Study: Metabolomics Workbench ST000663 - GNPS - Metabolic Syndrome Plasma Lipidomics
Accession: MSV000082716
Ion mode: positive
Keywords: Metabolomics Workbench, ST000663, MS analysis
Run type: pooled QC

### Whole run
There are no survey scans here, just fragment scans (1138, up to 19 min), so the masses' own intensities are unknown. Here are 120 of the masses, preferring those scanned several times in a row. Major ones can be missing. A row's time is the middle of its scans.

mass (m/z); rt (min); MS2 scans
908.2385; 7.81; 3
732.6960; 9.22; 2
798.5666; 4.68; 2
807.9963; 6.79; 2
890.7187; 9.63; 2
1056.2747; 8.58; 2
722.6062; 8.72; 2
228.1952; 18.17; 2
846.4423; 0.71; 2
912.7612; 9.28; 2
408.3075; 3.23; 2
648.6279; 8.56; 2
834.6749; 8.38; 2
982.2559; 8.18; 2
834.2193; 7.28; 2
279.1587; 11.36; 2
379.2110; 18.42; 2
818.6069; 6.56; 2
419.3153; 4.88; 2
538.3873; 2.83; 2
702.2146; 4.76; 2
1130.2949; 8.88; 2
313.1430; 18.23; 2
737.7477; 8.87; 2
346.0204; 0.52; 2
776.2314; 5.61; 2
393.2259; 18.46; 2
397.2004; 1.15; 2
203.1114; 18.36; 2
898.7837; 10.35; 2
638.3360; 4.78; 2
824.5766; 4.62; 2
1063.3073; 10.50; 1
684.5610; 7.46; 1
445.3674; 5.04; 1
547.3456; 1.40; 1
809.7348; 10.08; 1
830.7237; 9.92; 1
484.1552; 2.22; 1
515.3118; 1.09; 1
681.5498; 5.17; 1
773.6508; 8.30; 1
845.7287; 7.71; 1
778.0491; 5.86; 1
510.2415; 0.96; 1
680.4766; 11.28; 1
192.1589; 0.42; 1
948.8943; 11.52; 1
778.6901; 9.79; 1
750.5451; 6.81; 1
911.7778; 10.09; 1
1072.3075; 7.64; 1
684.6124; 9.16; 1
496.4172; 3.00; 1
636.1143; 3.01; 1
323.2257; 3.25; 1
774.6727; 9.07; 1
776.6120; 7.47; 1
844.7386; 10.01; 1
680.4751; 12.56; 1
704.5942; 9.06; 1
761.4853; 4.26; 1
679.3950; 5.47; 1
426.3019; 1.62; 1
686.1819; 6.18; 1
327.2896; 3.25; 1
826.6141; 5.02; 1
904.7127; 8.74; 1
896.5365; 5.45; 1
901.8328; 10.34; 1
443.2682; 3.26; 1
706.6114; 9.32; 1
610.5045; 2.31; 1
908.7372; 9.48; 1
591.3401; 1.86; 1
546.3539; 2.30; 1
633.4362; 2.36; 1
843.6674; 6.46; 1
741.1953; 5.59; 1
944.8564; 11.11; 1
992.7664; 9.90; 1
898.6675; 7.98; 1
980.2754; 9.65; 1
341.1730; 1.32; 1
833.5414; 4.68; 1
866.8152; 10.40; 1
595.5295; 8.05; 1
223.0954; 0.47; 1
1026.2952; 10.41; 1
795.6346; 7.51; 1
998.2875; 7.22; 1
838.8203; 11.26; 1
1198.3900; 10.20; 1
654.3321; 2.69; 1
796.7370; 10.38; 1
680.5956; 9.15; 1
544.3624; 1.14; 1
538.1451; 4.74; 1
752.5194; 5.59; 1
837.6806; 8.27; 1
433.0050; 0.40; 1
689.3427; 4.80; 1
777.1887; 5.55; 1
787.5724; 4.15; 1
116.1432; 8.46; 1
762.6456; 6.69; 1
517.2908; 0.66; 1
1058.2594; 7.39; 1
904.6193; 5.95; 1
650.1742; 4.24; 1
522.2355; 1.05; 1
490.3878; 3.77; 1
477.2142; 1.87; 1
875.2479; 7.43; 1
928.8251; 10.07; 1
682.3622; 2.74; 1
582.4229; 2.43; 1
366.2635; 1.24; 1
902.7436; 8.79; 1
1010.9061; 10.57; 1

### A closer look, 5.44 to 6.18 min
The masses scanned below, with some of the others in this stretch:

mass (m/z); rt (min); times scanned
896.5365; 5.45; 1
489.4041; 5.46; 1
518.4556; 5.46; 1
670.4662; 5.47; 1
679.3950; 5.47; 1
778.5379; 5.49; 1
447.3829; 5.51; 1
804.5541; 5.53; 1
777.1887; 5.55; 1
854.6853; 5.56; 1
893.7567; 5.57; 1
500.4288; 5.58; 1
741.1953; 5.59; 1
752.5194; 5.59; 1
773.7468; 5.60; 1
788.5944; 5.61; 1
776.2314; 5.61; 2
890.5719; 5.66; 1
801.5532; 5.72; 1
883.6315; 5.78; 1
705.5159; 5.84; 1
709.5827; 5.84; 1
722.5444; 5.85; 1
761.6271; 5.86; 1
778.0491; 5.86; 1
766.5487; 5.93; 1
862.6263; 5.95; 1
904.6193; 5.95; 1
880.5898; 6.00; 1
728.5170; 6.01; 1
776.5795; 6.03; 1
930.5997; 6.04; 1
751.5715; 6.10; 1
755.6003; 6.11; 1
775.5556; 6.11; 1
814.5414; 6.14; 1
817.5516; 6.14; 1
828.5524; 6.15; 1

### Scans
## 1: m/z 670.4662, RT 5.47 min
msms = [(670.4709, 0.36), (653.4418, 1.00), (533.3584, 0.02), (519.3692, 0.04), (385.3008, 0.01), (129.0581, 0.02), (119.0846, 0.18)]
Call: Ion C40H64NO7+, likely [M+NH4]+ of C40H60O7; structure open. Estimated probability 0.79.
Peak formulas, by exact mass: 119.0846 C9H11+; 653.4418 C40H61O7+ (NH3 lost); 670.4709 C40H64NO7+ (precursor)

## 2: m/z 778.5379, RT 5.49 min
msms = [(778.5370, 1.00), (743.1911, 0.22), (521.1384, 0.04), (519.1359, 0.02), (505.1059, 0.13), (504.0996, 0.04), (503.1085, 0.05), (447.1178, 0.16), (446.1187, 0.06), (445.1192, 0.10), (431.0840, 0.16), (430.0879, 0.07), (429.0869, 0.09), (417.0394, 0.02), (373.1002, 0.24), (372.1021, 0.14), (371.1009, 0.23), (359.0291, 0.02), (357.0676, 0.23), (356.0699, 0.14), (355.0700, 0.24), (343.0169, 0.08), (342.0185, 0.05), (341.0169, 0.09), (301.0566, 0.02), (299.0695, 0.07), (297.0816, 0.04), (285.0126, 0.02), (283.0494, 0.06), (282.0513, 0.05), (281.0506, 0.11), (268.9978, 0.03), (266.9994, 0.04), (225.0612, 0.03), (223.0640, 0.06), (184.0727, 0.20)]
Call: [M+H]+ of PC 36:6, C44H76NO8P (rule-based lipid annotation).
Peak formulas, by exact mass: 184.0727 C5H15NO4P+; 299.0695 C20H11O3+; 778.5370 C44H77NO8P+ (precursor)

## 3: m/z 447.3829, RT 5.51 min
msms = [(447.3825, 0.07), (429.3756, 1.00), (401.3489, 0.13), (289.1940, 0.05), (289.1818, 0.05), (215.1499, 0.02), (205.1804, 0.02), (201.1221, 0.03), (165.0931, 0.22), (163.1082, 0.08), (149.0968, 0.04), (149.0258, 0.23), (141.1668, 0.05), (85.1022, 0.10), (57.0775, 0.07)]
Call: Best ion formula, uncertain: C29H51O3+. This ion alone may not settle the call.

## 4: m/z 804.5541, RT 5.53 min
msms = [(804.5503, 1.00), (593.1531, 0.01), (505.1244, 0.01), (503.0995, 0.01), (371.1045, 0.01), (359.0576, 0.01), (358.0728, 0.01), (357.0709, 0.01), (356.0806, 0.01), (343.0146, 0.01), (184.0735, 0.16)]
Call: PC 38:7, C46H78NO8P, [M+H]+; phosphatidylcholine by its class-specific fragments. Only the total of carbons and double bonds is known.
Peak formulas, by exact mass: 184.0735 C5H15NO4P+; 804.5503 C46H79NO8P+ (precursor)

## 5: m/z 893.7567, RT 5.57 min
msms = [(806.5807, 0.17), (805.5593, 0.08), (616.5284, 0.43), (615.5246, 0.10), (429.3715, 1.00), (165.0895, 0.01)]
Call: Best ion formula, uncertain: C58H101O6+. Estimated probability 0.67.
Peak formulas, by exact mass: 429.3715 C29H49O2+

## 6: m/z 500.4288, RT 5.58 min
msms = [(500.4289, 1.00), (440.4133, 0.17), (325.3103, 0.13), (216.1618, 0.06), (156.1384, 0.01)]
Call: Best ion formula, uncertain: C29H58NO5+. This scan alone may not settle the call.

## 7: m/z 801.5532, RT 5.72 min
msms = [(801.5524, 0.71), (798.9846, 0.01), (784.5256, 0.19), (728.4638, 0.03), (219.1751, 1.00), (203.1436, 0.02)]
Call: [M+NH4]+ of C48H69N3O6; best candidate, uncertain: Irganox 3114, CC(C)(C)c1cc(Cn2c(=O)n(Cc3cc(C(C)(C)C)c(O)c(C(C)(C)C)c3)c(=O)n(Cc3cc(C(C)(C)C)c(O)c(C(C)(C)C)c3)c2=O)cc(C(C)(C)C)c1O. Estimated probability 0.65.
Peak formulas, by exact mass: 219.1751 C15H23O+; 784.5256 C48H70N3O6+ (NH3 lost); 801.5524 C48H73N4O6+ (precursor)
Ranked candidates for C48H69N3O6 [M+NH4]+: 65% Irganox 3114, CC(C)(C)c1cc(Cn2c(=O)n(Cc3cc(C(C)(C)C)c(O)c(C(C)(C)C)c3)c(=O)n(Cc3cc(C(C)(C)C)c(O)c(C(C)(C)C)c3)c2=O)cc(C(C)(C)C)c1O; 35% not listed

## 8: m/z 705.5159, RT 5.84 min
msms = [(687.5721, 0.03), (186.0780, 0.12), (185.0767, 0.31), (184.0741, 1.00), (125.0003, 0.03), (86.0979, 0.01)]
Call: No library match. Ranked ion formulas (unconfirmed): C37H74N2O8P+ 0.15.

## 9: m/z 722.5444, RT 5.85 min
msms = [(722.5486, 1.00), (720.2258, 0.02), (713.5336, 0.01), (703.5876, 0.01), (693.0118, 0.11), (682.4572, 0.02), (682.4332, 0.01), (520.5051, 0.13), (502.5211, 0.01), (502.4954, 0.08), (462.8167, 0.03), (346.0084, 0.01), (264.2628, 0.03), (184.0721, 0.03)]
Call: Best ion formula, uncertain: C40H78NNaO6P+. This ion alone may not settle the call. Estimated probability 0.78.
Peak formulas, by exact mass: 520.5051 C32H67NNaO2+; 722.5486 C40H78NNaO6P+ (precursor)

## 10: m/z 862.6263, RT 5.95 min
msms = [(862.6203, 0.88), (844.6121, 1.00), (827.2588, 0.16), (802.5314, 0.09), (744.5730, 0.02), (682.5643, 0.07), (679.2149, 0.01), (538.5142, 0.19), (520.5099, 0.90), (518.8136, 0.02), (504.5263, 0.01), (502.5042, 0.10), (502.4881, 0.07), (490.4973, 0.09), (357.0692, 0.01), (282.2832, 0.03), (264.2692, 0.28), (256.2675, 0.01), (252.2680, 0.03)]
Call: Tentatively the lipid Hex2Cer 34:1;O2 (C46H87NO13, [M+H]+). Estimated probability 0.66.
Peak formulas, by exact mass: 264.2692 C18H34N+; 490.4973 C33H64NO+; 520.5099 C34H66NO2+; 682.5643 C40H76NO7+; 844.6121 C46H86NO12+ (H2O lost); 862.6203 C46H88NO13+ (precursor)

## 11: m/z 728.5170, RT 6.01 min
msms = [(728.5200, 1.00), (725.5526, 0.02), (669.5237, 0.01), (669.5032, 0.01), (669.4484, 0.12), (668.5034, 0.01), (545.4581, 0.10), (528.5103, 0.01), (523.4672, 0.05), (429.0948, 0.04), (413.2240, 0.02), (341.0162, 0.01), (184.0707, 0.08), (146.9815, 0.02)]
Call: Likely the lipid PC 30:0 (C38H76NO8P, [M+Na]+). Estimated probability 0.77.
Peak formulas, by exact mass: 146.9815 C2H5NaO4P+; 523.4672 C31H64NaO4+; 545.4581 C35H61O4+; 669.4484 C35H67NaO8P+ (C3H9N lost); 728.5200 C38H76NNaO8P+ (precursor)

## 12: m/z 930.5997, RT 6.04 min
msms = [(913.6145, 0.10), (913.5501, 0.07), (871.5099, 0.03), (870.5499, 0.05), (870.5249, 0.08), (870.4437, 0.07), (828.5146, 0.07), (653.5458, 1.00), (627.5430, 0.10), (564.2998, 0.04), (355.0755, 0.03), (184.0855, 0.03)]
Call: Fragments are those of a phosphatidylinositol. Mass fits PI 40:5, C49H85O13P, as [M+NH4]+. Only the total of carbons and double bonds is known.
Peak formulas, by exact mass: 828.5146 C47H75NO9P+; 870.5499 C46H81NO12P+ (C3H8O lost)

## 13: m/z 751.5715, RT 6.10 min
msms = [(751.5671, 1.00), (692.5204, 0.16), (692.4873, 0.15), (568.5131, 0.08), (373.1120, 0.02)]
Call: Ion C41H81N2NaO6P+, likely [M+Na]+ of C41H81N2O6P; structure open. Estimated probability 0.82. Likely class: Sphingolipids.

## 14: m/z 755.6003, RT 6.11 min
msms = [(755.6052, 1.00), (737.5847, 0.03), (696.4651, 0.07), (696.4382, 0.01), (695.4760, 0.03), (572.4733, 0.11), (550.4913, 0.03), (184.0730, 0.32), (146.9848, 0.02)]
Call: Ion C43H84N2O6P+, likely [M+H]+ of C43H83N2O6P; structure open. Estimated probability 0.98.
Peak formulas, by exact mass: 146.9848 C4H4O4P+; 184.0730 C5H15NO4P+; 755.6052 C43H84N2O6P+ (precursor)

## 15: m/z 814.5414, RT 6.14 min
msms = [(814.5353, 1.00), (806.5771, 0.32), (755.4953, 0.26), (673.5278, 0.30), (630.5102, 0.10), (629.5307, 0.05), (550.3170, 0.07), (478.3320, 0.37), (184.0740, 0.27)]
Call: Formula only (level 4): ion C47H77NO8P+; adduct uncertain.
Peak formulas, by exact mass: 184.0740 C5H15NO4P+; 478.3320 C31H44NO3+; 630.5102 C39H68NO5+; 814.5353 C47H77NO8P+ (precursor)

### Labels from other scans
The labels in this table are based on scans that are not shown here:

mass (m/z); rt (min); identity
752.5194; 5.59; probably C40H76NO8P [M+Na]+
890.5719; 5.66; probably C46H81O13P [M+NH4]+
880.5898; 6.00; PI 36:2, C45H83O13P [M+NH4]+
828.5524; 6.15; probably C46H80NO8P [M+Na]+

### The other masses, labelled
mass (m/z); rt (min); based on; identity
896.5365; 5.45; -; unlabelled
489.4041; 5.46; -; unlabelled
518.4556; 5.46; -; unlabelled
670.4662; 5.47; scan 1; probably C40H60O7 [M+NH4]+
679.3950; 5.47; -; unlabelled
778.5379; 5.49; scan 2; PC 36:6, C44H76NO8P [M+H]+
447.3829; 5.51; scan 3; tentatively C29H51O3+
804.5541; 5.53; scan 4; PC 38:7, C46H78NO8P [M+H]+
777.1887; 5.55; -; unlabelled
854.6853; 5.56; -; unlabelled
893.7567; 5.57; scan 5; tentatively C58H101O6+
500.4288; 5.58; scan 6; tentatively C29H58NO5+
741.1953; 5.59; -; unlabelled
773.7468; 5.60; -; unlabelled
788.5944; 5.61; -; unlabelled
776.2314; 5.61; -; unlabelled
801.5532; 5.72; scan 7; tentatively Irganox 3114, C48H69N3O6 [M+NH4]+, usually a lab contaminant
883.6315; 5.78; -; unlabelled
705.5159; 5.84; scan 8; unlabelled
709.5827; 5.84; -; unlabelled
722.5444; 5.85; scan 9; tentatively C40H78NNaO6P+
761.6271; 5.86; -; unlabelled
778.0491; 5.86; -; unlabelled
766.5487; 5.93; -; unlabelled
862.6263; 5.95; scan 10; tentatively Hex2Cer 34:1;O2, C46H87NO13 [M+H]+
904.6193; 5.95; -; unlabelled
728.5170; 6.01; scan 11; likely PC 30:0, C38H76NO8P [M+Na]+
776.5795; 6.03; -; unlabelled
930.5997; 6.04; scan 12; PI 40:5, C49H85O13P [M+NH4]+
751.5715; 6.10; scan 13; probably C41H81N2O6P [M+Na]+
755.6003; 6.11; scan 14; probably C43H83N2O6P [M+H]+
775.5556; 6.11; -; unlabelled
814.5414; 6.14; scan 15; C47H77NO8P+
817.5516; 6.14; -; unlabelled